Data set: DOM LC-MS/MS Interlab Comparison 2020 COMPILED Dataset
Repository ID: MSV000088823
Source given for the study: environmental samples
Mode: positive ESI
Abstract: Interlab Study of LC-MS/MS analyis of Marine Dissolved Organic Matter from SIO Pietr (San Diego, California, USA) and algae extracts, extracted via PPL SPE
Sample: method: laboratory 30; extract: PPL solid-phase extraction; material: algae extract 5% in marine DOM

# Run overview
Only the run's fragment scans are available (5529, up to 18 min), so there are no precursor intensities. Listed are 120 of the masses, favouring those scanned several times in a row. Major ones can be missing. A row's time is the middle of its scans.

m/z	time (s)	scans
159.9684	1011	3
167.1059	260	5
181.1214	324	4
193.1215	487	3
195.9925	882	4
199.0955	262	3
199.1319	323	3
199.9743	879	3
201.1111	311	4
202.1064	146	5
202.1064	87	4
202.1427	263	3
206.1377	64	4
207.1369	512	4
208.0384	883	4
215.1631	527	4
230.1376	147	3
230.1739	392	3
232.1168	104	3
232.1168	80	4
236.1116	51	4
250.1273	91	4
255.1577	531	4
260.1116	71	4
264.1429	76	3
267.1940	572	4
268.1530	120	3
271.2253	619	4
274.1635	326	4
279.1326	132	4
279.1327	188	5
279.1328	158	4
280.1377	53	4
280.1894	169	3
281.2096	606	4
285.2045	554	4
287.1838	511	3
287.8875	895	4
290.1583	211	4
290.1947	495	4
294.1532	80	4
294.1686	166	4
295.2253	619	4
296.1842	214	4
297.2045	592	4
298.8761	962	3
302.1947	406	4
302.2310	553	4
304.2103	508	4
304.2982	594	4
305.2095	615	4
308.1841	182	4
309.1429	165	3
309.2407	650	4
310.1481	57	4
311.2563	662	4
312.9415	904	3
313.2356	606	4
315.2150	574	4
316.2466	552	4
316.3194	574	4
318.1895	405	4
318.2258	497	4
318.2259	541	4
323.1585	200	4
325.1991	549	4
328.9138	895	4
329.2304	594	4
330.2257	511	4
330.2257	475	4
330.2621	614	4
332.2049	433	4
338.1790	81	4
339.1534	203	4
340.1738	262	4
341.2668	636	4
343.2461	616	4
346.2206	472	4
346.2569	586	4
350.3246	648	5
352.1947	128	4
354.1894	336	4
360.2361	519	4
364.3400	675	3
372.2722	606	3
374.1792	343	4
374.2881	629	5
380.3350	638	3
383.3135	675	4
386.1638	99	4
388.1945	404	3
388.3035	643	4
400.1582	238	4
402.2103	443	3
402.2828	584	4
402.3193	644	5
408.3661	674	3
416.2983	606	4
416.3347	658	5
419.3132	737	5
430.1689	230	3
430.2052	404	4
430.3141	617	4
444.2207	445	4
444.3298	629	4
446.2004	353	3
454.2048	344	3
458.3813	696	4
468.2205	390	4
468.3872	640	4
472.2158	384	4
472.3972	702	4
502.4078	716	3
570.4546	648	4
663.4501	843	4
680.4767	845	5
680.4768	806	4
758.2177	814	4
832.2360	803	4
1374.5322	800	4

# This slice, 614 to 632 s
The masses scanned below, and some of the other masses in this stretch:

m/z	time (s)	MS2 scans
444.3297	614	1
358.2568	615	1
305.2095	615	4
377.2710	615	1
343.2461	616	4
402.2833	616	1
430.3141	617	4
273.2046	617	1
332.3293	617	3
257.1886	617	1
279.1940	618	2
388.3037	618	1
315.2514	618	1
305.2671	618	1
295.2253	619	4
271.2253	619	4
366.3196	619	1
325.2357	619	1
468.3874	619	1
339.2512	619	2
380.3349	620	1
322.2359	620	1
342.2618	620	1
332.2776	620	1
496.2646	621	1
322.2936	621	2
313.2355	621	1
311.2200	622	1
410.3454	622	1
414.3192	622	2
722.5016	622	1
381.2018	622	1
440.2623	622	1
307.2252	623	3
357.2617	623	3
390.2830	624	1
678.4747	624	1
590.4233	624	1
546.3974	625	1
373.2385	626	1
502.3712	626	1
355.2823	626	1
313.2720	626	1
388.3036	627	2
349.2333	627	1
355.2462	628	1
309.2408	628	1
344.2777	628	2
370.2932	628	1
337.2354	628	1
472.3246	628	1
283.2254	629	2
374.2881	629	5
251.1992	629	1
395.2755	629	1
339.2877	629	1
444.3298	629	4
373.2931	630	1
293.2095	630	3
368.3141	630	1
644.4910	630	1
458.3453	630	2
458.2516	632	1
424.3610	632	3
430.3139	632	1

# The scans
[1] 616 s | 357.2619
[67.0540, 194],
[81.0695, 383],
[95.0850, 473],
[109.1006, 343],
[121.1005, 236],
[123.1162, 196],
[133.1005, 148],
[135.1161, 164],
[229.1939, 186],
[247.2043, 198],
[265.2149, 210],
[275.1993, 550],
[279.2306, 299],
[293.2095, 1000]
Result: Ion C20H37O5+, likely [M+H]+ of C20H36O5; structure open.
Peaks: 293.2095: C18H29O3+; 279.2306: C18H31O2+ loss of C2H6O3; 275.1993: C18H27O2+; 265.2149: C17H29O2+ loss of C3H8O3; 247.2043: C17H27O+; 229.1939: C17H25+; 135.1161: C10H15+; 133.1005: C10H13+; 123.1162: C9H15+; 121.1005: C9H13+; 109.1006: C8H13+; 95.0850: C7H11+; 81.0695: C6H9+; 67.0540: C5H7+

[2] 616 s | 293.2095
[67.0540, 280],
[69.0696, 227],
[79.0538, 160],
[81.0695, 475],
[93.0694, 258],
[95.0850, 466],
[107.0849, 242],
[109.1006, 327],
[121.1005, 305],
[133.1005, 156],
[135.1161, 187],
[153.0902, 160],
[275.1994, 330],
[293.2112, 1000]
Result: Composition C18H29O3+; not identified further.
Peaks: 293.2112: C18H29O3+ (precursor); 275.1994: C18H27O2+ loss of H2O; 153.0902: C9H13O2+ loss of C9H16O; 135.1161: C10H15+ loss of C8H14O3; 133.1005: C10H13+ loss of C8H16O3; 121.1005: C9H13+ loss of C9H16O3; 109.1006: C8H13+ loss of C10H16O3; 107.0849: C8H11+ loss of C10H18O3; 95.0850: C7H11+ loss of C11H18O3; 93.0694: C7H9+; 81.0695: C6H9+; 79.0538: C6H7+; 69.0696: C5H9+; 67.0540: C5H7+

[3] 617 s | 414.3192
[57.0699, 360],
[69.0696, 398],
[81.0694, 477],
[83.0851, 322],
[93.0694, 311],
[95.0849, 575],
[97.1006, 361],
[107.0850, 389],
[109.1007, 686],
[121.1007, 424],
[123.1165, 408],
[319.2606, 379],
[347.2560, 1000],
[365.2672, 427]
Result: Composition C23H44NO5+; not identified further.
Peaks: 365.2672: C22H37O4+; 347.2560: C22H35O3+; 319.2606: C21H35O2+; 123.1165: C9H15+; 121.1007: C9H13+; 109.1007: C8H13+; 107.0850: C8H11+; 97.1006: C7H13+; 95.0849: C7H11+; 93.0694: C7H9+; 83.0851: C6H11+; 81.0694: C6H9+; 69.0696: C5H9+; 57.0699: C4H9+

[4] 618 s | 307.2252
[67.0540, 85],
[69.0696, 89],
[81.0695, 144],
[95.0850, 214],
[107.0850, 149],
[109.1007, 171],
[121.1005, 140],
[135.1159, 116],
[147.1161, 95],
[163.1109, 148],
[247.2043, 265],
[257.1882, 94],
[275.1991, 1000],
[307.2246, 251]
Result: Composition C19H31O3+; not identified further.
Peaks: 307.2246: C19H31O3+ (precursor); 275.1991: C18H27O2+ loss of CH4O; 257.1882: C18H25O+; 247.2043: C17H27O+ loss of C2H4O2; 163.1109: C11H15O+ loss of C8H16O2; 147.1161: C11H15+ loss of C8H16O3; 135.1159: C10H15+ loss of C9H16O3; 121.1005: C9H13+ loss of C10H18O3; 109.1007: C8H13+ loss of C11H18O3; 107.0850: C8H11+; 95.0850: C7H11+; 81.0695: C6H9+; 69.0696: C5H9+; 67.0540: C5H7+

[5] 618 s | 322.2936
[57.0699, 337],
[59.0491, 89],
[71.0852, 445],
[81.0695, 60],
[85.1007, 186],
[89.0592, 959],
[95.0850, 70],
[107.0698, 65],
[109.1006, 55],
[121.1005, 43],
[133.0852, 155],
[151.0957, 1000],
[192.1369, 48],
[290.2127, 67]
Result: Likely 2-[2-(2-undecoxyethoxy)ethoxy]ethanol, CCCCCCCCCCCOCCOCCOCCO or a close isomer (C17H36O4, [M+NH4]+). Class: Organooxygen compounds.
Peaks: 151.0957: C6H15O4+ loss of C11H25N; 121.1005: C9H13+; 109.1006: C8H13+; 107.0698: C4H11O3+; 95.0850: C7H11+; 85.1007: C6H13+; 81.0695: C6H9+; 71.0852: C5H11+; 59.0491: C3H7O+; 57.0699: C4H9+

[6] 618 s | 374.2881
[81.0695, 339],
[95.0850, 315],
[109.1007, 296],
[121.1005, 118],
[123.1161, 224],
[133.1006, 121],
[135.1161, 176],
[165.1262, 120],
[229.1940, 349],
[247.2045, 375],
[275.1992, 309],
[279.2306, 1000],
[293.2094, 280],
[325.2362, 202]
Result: Composition C20H40NO5+; not identified further.
Peaks: 325.2362: C19H33O4+; 293.2094: C18H29O3+; 279.2306: C18H31O2+; 275.1992: C18H27O2+; 247.2045: C17H27O+; 229.1940: C17H25+; 165.1262: C11H17O+; 135.1161: C10H15+; 133.1006: C10H13+; 123.1161: C9H15+; 121.1005: C9H13+; 109.1007: C8H13+; 95.0850: C7H11+; 81.0695: C6H9+

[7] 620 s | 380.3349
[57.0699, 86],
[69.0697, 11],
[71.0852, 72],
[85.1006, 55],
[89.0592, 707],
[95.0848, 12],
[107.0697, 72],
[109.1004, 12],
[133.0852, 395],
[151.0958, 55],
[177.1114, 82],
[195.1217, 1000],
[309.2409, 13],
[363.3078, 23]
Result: [M+NH4]+ of C20H42O5; a weak lead is 3,6,9,12-Tetraoxatetracosan-1-ol, CCCCCCCCCCCCOCCOCCOCCOCCO or something close to it.
Peaks: 195.1217: C8H19O5+ loss of C12H27N; 151.0958: C6H15O4+; 107.0697: C4H11O3+; 85.1006: C6H13+; 71.0852: C5H11+; 57.0699: C4H9+

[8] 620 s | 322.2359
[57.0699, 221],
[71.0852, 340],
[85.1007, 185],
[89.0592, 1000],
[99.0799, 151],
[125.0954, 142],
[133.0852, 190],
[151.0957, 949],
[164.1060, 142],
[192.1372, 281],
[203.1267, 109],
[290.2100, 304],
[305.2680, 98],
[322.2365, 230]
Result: Ion C19H32NO3+, likely [M+H]+ of C19H31NO3; structure open. Class: Organooxygen compounds.
Peaks: 322.2365: C19H32NO3+ (precursor); 290.2100: C18H28NO2+ loss of CH4O; 192.1372: C12H18NO+ loss of C7H14O2; 164.1060: C10H14NO+ loss of C9H18O2; 125.0954: C8H13O+ loss of C11H19NO2; 99.0799: C6H11O+; 85.1007: C6H13+; 71.0852: C5H11+; 57.0699: C4H9+

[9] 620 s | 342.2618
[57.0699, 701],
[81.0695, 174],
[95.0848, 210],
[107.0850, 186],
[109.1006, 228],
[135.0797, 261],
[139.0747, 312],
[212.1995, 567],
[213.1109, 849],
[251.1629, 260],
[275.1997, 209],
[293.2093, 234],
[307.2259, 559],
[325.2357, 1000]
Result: Composition C19H36NO4+; not identified further.
Peaks: 325.2357: C19H33O4+ loss of NH3; 307.2259: C19H31O3+ loss of H2O + NH3; 293.2093: C18H29O3+; 275.1997: C18H27O2+; 213.1109: C11H17O4+ loss of C8H19N; 212.1995: C13H26NO+ loss of C6H10O3; 139.0747: C8H11O2+; 135.0797: C9H11O+; 109.1006: C8H13+; 107.0850: C8H11+; 95.0848: C7H11+; 81.0695: C6H9+; 57.0699: C4H9+

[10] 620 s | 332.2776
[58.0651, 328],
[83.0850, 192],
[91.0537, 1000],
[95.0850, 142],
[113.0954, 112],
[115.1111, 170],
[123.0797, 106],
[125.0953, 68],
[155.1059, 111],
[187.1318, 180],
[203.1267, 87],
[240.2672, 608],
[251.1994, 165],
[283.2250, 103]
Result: Composition C18H38NO4+; not identified further.
Peaks: 283.2250: C17H31O3+; 251.1994: C16H27O2+; 240.2672: C16H34N+ loss of C2H4O4; 203.1267: C10H19O4+ loss of C8H19N; 187.1318: C10H19O3+ loss of C8H19NO; 155.1059: C9H15O2+; 125.0953: C8H13O+; 123.0797: C8H11O+; 115.1111: C7H15O+; 113.0954: C7H13O+; 95.0850: C7H11+; 91.0537: C7H7+; 83.0850: C6H11+

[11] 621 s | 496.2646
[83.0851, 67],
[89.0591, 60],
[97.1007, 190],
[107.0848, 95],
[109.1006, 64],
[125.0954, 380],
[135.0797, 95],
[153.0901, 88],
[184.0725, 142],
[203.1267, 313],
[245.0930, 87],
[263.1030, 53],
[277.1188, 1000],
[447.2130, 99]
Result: Ion C23H43ClNO8+, likely [M+NH4]+ of C23H39ClO8; structure open. Class: Carboxylic acids and derivatives.
Peaks: 447.2130: C22H36ClO7+; 277.1188: C13H22ClO4+; 263.1030: C12H20ClO4+; 245.0930: C12H18ClO3+; 203.1267: C10H19O4+; 153.0901: C9H13O2+; 135.0797: C9H11O+; 125.0954: C8H13O+; 109.1006: C8H13+; 107.0848: C8H11+; 97.1007: C7H13+; 89.0591: C4H9O2+; 83.0851: C6H11+

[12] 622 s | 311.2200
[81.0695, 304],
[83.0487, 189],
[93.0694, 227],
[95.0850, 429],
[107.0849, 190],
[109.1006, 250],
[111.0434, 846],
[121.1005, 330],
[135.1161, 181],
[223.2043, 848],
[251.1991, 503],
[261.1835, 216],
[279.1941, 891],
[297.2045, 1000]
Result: Composition C18H31O4+; not identified further.
Peaks: 297.2045: C17H29O4+ loss of CH2; 279.1941: C17H27O3+ loss of CH4O; 261.1835: C17H25O2+; 251.1991: C16H27O2+ loss of C2H4O2; 223.2043: C15H27O+ loss of C3H4O3; 135.1161: C10H15+ loss of C8H16O4; 121.1005: C9H13+ loss of C9H18O4; 111.0434: C6H7O2+; 109.1006: C8H13+; 107.0849: C8H11+; 95.0850: C7H11+; 93.0694: C7H9+; 83.0487: C5H7O+; 81.0695: C6H9+

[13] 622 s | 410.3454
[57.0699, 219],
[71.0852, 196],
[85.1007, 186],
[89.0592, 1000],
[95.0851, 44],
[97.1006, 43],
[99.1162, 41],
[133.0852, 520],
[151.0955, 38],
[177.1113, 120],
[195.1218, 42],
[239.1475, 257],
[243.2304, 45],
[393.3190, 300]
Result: [M+NH4]+ of C21H44O6; a weak lead is 2-[2-[2-[2-(2-undecoxyethoxy)ethoxy]ethoxy]ethoxy]ethanol, CCCCCCCCCCCOCCOCCOCCOCCOCCO or something close to it.
Peaks: 393.3190: C21H45O6+ loss of NH3; 239.1475: C10H23O6+ loss of C11H25N; 195.1218: C8H19O5+; 99.1162: C7H15+; 97.1006: C7H13+; 95.0851: C7H11+; 85.1007: C6H13+; 71.0852: C5H11+; 57.0699: C4H9+

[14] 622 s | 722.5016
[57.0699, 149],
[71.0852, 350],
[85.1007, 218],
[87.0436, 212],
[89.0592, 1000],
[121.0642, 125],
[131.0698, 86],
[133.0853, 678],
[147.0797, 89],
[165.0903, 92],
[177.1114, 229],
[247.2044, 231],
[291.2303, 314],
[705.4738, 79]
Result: [M+NH4]+ of C37H68O12; a weak lead is CCCCCCCCCc1ccc(OCCOCCOCCOCCOCCOCCOCCOCCOCCOCCOCCO)cc1 or something close to it.
Candidates for C37H68O12 [M+NH4]+, with the chance of each: CCCCCCCCCc1ccc(OCCOCCOCCOCCOCCOCCOCCOCCOCCOCCOCCO)cc1: 37%; CCCCCCC(C)(C)c1ccc(OCCOCCOCCOCCOCCOCCOCCOCCOCCOCCOCCO)cc1: 11%; CCC(C)CCC(CC)c1ccc(OCCOCCOCCOCCOCCOCCOCCOCCOCCOCCOCCO)cc1: 6%; not listed: 46%
Peaks: 705.4738: C37H69O12+ loss of NH3; 291.2303: C19H31O2+; 247.2044: C17H27O+; 177.1114: C8H17O4+; 165.0903: C10H13O2+; 147.0797: C10H11O+; 133.0853: C6H13O3+; 131.0698: C6H11O3+; 121.0642: C8H9O+; 89.0592: C4H9O2+; 87.0436: C4H7O2+; 85.1007: C6H13+; 71.0852: C5H11+; 57.0699: C4H9+

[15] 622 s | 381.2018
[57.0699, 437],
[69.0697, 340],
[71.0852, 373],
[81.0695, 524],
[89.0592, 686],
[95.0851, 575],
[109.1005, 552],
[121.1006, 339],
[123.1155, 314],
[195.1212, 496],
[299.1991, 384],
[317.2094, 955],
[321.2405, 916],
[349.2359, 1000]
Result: Ion C19H34KO5+, likely [M+K]+ of C19H34O5; structure open. Another ion of the same compound would help confirm this.
Peaks: 195.1212: C8H19O5+ loss of C11H15K; 123.1155: C9H15+; 121.1006: C9H13+; 109.1005: C8H13+; 95.0851: C7H11+; 81.0695: C6H9+; 71.0852: C5H11+; 69.0697: C5H9+; 57.0699: C4H9+

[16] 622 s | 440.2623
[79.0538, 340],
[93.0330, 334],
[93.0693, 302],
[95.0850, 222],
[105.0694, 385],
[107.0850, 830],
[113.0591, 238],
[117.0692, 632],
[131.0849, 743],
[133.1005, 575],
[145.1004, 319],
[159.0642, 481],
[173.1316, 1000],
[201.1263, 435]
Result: Ion C23H38NO7+, likely [M+NH4]+ of C23H34O7; structure open.
Peaks: 201.1263: C14H17O+; 173.1316: C13H17+; 159.0642: C7H11O4+; 145.1004: C11H13+; 133.1005: C10H13+; 131.0849: C10H11+; 117.0692: C9H9+; 113.0591: C6H9O2+; 107.0850: C8H11+; 105.0694: C8H9+; 95.0850: C7H11+; 93.0693: C7H9+; 93.0330: C6H5O+; 79.0538: C6H7+

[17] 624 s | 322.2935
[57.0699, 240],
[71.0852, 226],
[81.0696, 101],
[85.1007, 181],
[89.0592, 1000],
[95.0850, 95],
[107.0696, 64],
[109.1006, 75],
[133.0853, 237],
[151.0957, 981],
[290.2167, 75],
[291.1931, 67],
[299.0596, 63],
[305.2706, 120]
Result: Likely 2-[2-(2-undecoxyethoxy)ethoxy]ethanol, CCCCCCCCCCCOCCOCCOCCO or a close isomer (C17H36O4, [M+NH4]+).
Peaks: 151.0957: C6H15O4+ loss of C11H25N; 109.1006: C8H13+; 107.0696: C4H11O3+; 95.0850: C7H11+; 85.1007: C6H13+; 81.0696: C6H9+; 71.0852: C5H11+; 57.0699: C4H9+

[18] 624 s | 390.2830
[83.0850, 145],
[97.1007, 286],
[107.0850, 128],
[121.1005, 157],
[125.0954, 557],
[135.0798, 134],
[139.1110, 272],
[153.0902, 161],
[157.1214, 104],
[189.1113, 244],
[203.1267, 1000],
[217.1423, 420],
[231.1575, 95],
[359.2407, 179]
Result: Composition C20H40NO6+; not identified further.
Peaks: 359.2407: C19H35O6+ loss of CH5N; 231.1575: C12H23O4+ loss of C8H17NO2; 217.1423: C11H21O4+ loss of C9H19NO2; 203.1267: C10H19O4+ loss of C10H21NO2; 189.1113: C9H17O4+; 157.1214: C9H17O2+; 153.0902: C9H13O2+; 139.1110: C9H15O+; 135.0798: C9H11O+; 125.0954: C8H13O+; 121.1005: C9H13+; 107.0850: C8H11+; 97.1007: C7H13+; 83.0850: C6H11+

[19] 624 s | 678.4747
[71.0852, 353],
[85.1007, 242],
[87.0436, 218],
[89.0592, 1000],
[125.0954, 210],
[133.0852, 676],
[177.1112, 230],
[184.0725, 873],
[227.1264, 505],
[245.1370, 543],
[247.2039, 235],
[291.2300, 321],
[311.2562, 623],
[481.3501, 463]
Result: Low-mass fragments fit 133.0852 C6H13O3+, 125.0954 C8H13O+, 89.0592 C4H9O2+, 87.0436 C4H7O2+, 85.1007 C6H13+, 71.0852 C5H11+. Commonly read as 133.0852 (polyethylene glycol unit), 89.0592 (polyethylene glycol unit), though other structures fit.

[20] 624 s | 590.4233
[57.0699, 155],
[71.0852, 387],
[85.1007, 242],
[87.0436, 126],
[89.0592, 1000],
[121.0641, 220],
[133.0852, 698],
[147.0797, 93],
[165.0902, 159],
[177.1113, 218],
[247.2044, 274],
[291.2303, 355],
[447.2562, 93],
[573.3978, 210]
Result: [M+NH4]+ of C31H56O9; a weak lead is CCCCCCCCCc1ccc(OCCOCCOCCOCCOCCOCCOCCOCCO)cc1 or something close to it. Class: Phenol ethers.
Candidates for C31H56O9 [M+NH4]+, with the chance of each: CCCCCCCCCc1ccc(OCCOCCOCCOCCOCCOCCOCCOCCO)cc1: 30%; CCCCCCC(C)(C)c1ccc(OCCOCCOCCOCCOCCOCCOCCOCCO)cc1: 20%; not listed: 50%
Peaks: 573.3978: C31H57O9+ loss of NH3; 447.2562: C22H39O9+ loss of C9H21N; 291.2303: C19H31O2+; 247.2044: C17H27O+; 165.0902: C10H13O2+; 147.0797: C10H11O+; 121.0641: C8H9O+; 87.0436: C4H7O2+; 85.1007: C6H13+; 71.0852: C5H11+; 57.0699: C4H9+

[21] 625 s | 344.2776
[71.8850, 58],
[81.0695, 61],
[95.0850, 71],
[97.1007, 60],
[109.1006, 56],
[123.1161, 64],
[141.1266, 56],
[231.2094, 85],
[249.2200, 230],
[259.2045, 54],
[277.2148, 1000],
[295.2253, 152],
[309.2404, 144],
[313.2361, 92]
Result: Composition C19H38NO4+; not identified further.
Peaks: 313.2361: C18H33O4+ loss of CH5N; 309.2404: C19H33O3+ loss of H2O + NH3; 295.2253: C18H31O3+; 277.2148: C18H29O2+; 259.2045: C18H27O+; 249.2200: C17H29O+; 231.2094: C17H27+; 141.1266: C9H17O+; 123.1161: C9H15+; 109.1006: C8H13+; 97.1007: C7H13+; 95.0850: C7H11+; 81.0695: C6H9+

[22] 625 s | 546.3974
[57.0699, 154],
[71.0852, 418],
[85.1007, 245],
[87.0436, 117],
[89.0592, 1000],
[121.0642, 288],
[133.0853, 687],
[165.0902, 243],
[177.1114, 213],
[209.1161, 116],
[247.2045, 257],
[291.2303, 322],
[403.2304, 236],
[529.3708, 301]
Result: [M+NH4]+ of C29H52O8; a weak lead is CCCCCCCCCc1ccc(OCCOCCOCCOCCOCCOCCOCCO)cc1 or something close to it. Class: Benzene and substituted derivatives.
Candidates for C29H52O8 [M+NH4]+, with the chance of each: CCCCCCCCCc1ccc(OCCOCCOCCOCCOCCOCCOCCO)cc1: 22%; CCCCCCC(C)(C)c1ccc(OCCOCCOCCOCCOCCOCCOCCO)cc1: 18%; not listed: 60%
Peaks: 529.3708: C29H53O8+ loss of NH3; 403.2304: C20H35O8+ loss of C9H21N; 291.2303: C19H31O2+; 247.2045: C17H27O+; 209.1161: C12H17O3+; 165.0902: C10H13O2+; 121.0642: C8H9O+; 87.0436: C4H7O2+; 85.1007: C6H13+; 71.0852: C5H11+; 57.0699: C4H9+

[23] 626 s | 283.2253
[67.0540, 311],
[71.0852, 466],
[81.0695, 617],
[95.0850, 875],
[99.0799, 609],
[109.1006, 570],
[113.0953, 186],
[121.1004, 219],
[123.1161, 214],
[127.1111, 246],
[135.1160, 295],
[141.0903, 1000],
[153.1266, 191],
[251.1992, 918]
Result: Tentatively the lipid FA 16:2;O methyl ester (C17H30O3, [M+H]+).
Peaks: 251.1992: C16H27O2+ loss of CH4O; 153.1266: C10H17O+ loss of C7H14O2; 141.0903: C8H13O2+ loss of C9H18O; 135.1160: C10H15+ loss of C7H16O3; 127.1111: C8H15O+ loss of C9H16O2; 123.1161: C9H15+ loss of C8H16O3; 121.1004: C9H13+ loss of C8H18O3; 113.0953: C7H13O+ loss of C10H18O2; 109.1006: C8H13+ loss of C9H18O3; 99.0799: C6H11O+ loss of C11H20O2; 95.0850: C7H11+ loss of C10H20O3; 81.0695: C6H9+; 71.0852: C5H11+; 67.0540: C5H7+

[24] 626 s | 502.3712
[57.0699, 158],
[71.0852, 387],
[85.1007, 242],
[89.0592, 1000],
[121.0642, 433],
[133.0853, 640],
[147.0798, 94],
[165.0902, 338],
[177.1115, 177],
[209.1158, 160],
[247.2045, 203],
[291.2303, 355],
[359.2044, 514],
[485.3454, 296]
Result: Ion C27H52NO7+, likely [M+NH4]+ of C27H48O7; structure open. Class: Benzene and substituted derivatives.
Candidates for C27H48O7 [M+NH4]+, with the chance of each: CCCCCCC(C)(C)c1ccc(OCCOCCOCCOCCOCCOCCO)cc1: 21%; CCCCCCCCCc1ccc(OCCOCCOCCOCCOCCOCCO)cc1: 14%; not listed: 65%
Peaks: 485.3454: C27H49O7+ loss of NH3; 359.2044: C18H31O7+ loss of C9H21N; 247.2045: C17H27O+; 209.1158: C12H17O3+; 165.0902: C10H13O2+; 147.0798: C10H11O+; 121.0642: C8H9O+; 85.1007: C6H13+; 71.0852: C5H11+; 57.0699: C4H9+

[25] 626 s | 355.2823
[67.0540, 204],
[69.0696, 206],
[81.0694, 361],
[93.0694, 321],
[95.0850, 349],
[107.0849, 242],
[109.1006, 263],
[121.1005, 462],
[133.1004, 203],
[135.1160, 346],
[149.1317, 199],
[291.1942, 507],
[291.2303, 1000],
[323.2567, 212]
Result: Ion C21H39O4+, likely [M+H]+ of C21H38O4; structure open.
Peaks: 323.2567: C20H35O3+ loss of CH4O; 291.2303: C19H31O2+; 149.1317: C11H17+; 135.1160: C10H15+; 133.1004: C10H13+; 121.1005: C9H13+; 109.1006: C8H13+; 107.0849: C8H11+; 95.0850: C7H11+; 93.0694: C7H9+; 81.0694: C6H9+; 69.0696: C5H9+; 67.0540: C5H7+

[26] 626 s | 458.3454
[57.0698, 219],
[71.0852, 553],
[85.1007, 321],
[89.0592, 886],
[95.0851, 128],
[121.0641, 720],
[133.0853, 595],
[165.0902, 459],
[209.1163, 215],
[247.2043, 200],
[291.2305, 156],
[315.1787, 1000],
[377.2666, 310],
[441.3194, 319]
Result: Ion C25H48NO6+, likely [M+NH4]+ of C25H44O6; structure open. Class: Benzene and substituted derivatives.
Candidates for C25H44O6 [M+NH4]+, with the chance of each: CCCCCCC(C)(C)c1ccc(OCCOCCOCCOCCOCCO)cc1: 28%; CCCCCCCCCc1ccc(OCCOCCOCCOCCOCCO)cc1: 14%; not listed: 58%
Peaks: 441.3194: C25H45O6+ loss of NH3; 377.2666: C23H37O4+; 315.1787: C16H27O6+ loss of C9H21N; 247.2043: C17H27O+; 209.1163: C12H17O3+; 165.0902: C10H13O2+; 121.0641: C8H9O+; 95.0851: C7H11+; 85.1007: C6H13+; 71.0852: C5H11+; 57.0698: C4H9+

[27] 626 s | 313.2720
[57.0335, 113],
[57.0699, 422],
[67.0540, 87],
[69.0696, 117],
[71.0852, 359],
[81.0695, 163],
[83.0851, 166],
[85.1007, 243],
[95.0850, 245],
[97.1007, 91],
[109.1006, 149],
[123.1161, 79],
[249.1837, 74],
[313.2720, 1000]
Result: Composition C19H37O3+; not identified further. Class: Glycerolipids.
Peaks: 313.2720: C19H37O3+ (precursor); 123.1161: C9H15+ loss of C10H22O3; 109.1006: C8H13+; 97.1007: C7H13+; 95.0850: C7H11+; 85.1007: C6H13+; 83.0851: C6H11+; 81.0695: C6H9+; 71.0852: C5H11+; 69.0696: C5H9+; 67.0540: C5H7+; 57.0699: C4H9+; 57.0335: C3H5O+

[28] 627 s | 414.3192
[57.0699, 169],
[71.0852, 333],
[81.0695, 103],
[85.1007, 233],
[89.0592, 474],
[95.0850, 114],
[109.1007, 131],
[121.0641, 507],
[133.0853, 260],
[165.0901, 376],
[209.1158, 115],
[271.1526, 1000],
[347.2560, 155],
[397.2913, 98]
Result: [M+NH4]+ of C23H40O5; a weak lead is nonoxynol 4, CCCCCCCCCc1ccc(OCCOCCOCCOCCO)cc1 or something close to it.
Peaks: 347.2560: C22H35O3+; 271.1526: C14H23O5+ loss of C9H21N; 209.1158: C12H17O3+; 165.0901: C10H13O2+; 121.0641: C8H9O+; 109.1007: C8H13+; 95.0850: C7H11+; 85.1007: C6H13+; 81.0695: C6H9+; 71.0852: C5H11+; 57.0699: C4H9+

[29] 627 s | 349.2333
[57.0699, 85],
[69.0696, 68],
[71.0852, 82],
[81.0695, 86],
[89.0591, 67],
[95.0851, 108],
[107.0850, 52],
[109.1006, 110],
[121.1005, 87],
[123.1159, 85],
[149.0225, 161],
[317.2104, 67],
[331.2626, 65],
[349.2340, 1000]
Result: Ion C19H34NaO4+, likely [M+Na]+ of C19H34O4; structure open. Another ion of the same compound would help confirm this.
Peaks: 349.2340: C19H34NaO4+ (precursor); 123.1159: C9H15+; 121.1005: C9H13+; 109.1006: C8H13+; 107.0850: C8H11+; 95.0851: C7H11+; 81.0695: C6H9+; 71.0852: C5H11+; 69.0696: C5H9+; 57.0699: C4H9+

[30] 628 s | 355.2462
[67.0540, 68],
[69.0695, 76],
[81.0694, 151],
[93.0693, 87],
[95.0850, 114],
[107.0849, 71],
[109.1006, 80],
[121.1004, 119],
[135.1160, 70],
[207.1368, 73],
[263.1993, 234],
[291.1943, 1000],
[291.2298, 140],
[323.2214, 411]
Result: Ion C20H35O5+, likely [M+H]+ of C20H34O5; structure open.
Peaks: 291.2298: C19H31O2+ loss of CH2O2 + H2O; 291.1943: C18H27O3+; 263.1993: C17H27O2+ loss of C3H8O3; 207.1368: C13H19O2+ loss of C7H16O3; 135.1160: C10H15+; 121.1004: C9H13+; 109.1006: C8H13+; 107.0849: C8H11+; 95.0850: C7H11+; 93.0693: C7H9+; 81.0694: C6H9+; 69.0695: C5H9+; 67.0540: C5H7+

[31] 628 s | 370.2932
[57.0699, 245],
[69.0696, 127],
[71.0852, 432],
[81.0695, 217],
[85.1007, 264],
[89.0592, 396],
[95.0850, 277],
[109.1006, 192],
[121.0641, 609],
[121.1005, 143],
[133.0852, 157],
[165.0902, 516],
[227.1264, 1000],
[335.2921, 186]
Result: Ion C21H40NO4+, likely [M+NH4]+ of C21H36O4; structure open. This scan alone may not settle the call.
Candidates for C21H36O4 [M+NH4]+, with the chance of each: CCCCCCC(C)(C)c1ccc(OCCOCCOCCO)cc1: 24%; not listed: 76%
Peaks: 227.1264: C12H19O4+ loss of C9H21N; 165.0902: C10H13O2+; 121.1005: C9H13+; 121.0641: C8H9O+; 109.1006: C8H13+; 95.0850: C7H11+; 85.1007: C6H13+; 81.0695: C6H9+; 71.0852: C5H11+; 69.0696: C5H9+; 57.0699: C4H9+

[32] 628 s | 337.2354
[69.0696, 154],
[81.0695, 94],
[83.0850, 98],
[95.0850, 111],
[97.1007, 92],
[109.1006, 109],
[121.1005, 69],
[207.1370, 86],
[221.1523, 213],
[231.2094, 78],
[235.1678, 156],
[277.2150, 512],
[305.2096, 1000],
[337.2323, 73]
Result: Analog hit: Canangalia H | COC(=O)C=C(C)CCC1C(C)(O)CCC(O)C1(C)C | [M+H-2H2O]+ | delta +88.0524 | +C4H8O2. (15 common, 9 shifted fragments) That gives C20H33O4+. The link is tentative.
Peaks: 337.2323: C20H33O4+ (precursor); 305.2096: C19H29O3+ loss of CH4O; 277.2150: C18H29O2+ loss of C2H4O2; 235.1678: C15H23O2+ loss of C5H10O2; 221.1523: C14H21O2+ loss of C6H12O2; 207.1370: C13H19O2+ loss of C7H14O2; 121.1005: C9H13+; 109.1006: C8H13+; 95.0850: C7H11+; 83.0850: C6H11+; 81.0695: C6H9+; 69.0696: C5H9+

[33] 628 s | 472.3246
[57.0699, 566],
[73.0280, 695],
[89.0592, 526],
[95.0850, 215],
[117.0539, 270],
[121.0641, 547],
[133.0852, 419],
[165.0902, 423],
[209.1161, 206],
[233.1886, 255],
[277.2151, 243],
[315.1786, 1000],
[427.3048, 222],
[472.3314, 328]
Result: Ion C25H46NO7+, likely [M+NH4]+ of C25H42O7; structure open.
Peaks: 315.1786: C16H27O6+ loss of C9H19NO; 277.2151: C18H29O2+ loss of C7H17NO5; 233.1886: C16H25O+; 209.1161: C12H17O3+; 165.0902: C10H13O2+; 121.0641: C8H9O+; 117.0539: C5H9O3+; 95.0850: C7H11+; 73.0280: C3H5O2+; 57.0699: C4H9+

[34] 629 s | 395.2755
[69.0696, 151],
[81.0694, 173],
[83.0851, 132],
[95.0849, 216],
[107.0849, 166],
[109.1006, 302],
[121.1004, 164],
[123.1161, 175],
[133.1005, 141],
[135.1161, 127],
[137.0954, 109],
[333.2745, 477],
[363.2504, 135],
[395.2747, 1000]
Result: Best ion formula, uncertain: C21H40NaO5+. Another ion of the same compound would help confirm this.
Peaks: 395.2747: C21H40NaO5+ (precursor); 333.2745: C20H38NaO2+ loss of CH2O3; 137.0954: C9H13O+; 135.1161: C10H15+; 133.1005: C10H13+; 123.1161: C9H15+; 121.1004: C9H13+; 109.1006: C8H13+; 107.0849: C8H11+; 95.0849: C7H11+; 83.0851: C6H11+; 81.0694: C6H9+; 69.0696: C5H9+

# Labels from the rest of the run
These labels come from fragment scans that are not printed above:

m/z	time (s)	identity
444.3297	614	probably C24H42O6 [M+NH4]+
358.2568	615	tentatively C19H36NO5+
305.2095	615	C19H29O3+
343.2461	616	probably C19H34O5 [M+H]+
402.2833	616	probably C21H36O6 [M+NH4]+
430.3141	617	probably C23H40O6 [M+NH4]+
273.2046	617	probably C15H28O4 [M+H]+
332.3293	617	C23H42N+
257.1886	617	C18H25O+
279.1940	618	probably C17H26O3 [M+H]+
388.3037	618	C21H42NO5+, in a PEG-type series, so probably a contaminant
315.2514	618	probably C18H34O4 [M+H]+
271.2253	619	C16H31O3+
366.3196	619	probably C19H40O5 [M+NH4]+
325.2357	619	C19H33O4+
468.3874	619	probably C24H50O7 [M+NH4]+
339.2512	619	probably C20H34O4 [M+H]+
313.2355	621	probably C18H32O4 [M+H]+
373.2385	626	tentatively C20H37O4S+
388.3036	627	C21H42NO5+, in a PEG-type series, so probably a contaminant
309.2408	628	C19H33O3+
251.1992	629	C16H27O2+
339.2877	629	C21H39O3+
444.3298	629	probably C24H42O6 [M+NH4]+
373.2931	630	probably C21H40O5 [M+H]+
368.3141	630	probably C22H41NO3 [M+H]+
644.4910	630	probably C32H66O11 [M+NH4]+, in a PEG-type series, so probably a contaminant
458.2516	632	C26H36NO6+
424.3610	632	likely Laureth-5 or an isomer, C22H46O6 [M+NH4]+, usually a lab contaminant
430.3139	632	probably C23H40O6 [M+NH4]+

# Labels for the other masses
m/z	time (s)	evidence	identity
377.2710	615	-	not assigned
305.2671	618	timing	probably [M+H]+ of the molecule that gives 322.2936 (likely 2-[2-(2-undecoxyethoxy)ethoxy]ethanol or an isomer), usually a lab contaminant
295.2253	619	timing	probably [M+H-H2O]+ of the molecule that gives 313.2355 (C18H32O4)
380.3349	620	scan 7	tentatively 3,6,9,12-Tetraoxatetracosan-1-ol or an isomer, C20H42O5 [M+NH4]+, usually a lab contaminant
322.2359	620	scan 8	probably C19H31NO3 [M+H]+
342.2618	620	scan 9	C19H36NO4+
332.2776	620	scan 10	C18H38NO4+
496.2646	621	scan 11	probably C23H39ClO8 [M+NH4]+
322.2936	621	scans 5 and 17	likely 2-[2-(2-undecoxyethoxy)ethoxy]ethanol or an isomer, C17H36O4 [M+NH4]+, usually a lab contaminant
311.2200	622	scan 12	C18H31O4+
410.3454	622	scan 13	tentatively 2-[2-[2-[2-(2-undecoxyethoxy)ethoxy]ethoxy]ethoxy]ethanol or an isomer, C21H44O6 [M+NH4]+, usually a lab contaminant
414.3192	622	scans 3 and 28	tentatively nonoxynol 4 or an isomer, C23H40O5 [M+NH4]+, usually a lab contaminant
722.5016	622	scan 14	tentatively CCCCCCCCCc1ccc(OCCOCCOCCOCCOCCOCCOCCOCCOCCOCCOCCO)cc1 or an isomer, C37H68O12 [M+NH4]+, usually a lab contaminant
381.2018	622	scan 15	probably C19H34O5 [M+K]+
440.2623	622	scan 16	probably C23H34O7 [M+NH4]+
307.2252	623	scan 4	C19H31O3+
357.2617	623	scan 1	probably C20H36O5 [M+H]+
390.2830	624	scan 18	C20H40NO6+
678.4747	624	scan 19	not assigned
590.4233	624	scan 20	tentatively CCCCCCCCCc1ccc(OCCOCCOCCOCCOCCOCCOCCOCCO)cc1 or an isomer, C31H56O9 [M+NH4]+, usually a lab contaminant
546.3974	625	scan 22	tentatively CCCCCCCCCc1ccc(OCCOCCOCCOCCOCCOCCOCCO)cc1 or an isomer, C29H52O8 [M+NH4]+, usually a lab contaminant
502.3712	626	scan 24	probably C27H48O7 [M+NH4]+, in a PEG-type series, so probably a contaminant
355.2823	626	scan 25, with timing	probably [M+H-H2O]+ of the molecule that gives 373.2931 (C21H40O5)
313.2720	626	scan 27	C19H37O3+
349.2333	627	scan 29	probably C19H34O4 [M+Na]+
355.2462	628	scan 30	probably C20H34O5 [M+H]+
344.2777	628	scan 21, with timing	probably [M+NH4]+ of the molecule that gives 349.2333 (C19H34O4)
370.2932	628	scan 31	probably C21H36O4 [M+NH4]+, in a PEG-type series, so probably a contaminant
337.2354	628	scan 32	C20H33O4+
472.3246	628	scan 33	probably C25H42O7 [M+NH4]+
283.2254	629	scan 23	tentatively FA 16:2;O methyl ester, C17H30O3 [M+H]+
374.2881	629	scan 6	C20H40NO5+
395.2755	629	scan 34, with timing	probably [M+Na]+ of the molecule that gives 373.2931 (C21H40O5)
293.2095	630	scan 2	C18H29O3+
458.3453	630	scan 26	probably C25H44O6 [M+NH4]+, in a PEG-type series, so probably a contaminant

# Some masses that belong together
- At 621 s, 2 masses probably come from one molecule, likely 2-[2-(2-undecoxyethoxy)ethoxy]ethanol or an isomer (C17H36O4), usually a lab contaminant: 322.2936 [M+NH4]+ and 305.2671 [M+H]+.
- At 621 s, 2 masses probably come from one molecule, C18H32O4: 313.2355 [M+H]+ and 295.2253 [M+H-H2O]+.
- At 627 s, 2 masses probably come from one molecule, C19H34O4: 349.2333 [M+Na]+ and 344.2777 [M+NH4]+.
- At 630 s, 3 masses probably come from one molecule, C21H40O5: 373.2931 [M+H]+, 395.2755 [M+Na]+ and 355.2823 [M+H-H2O]+.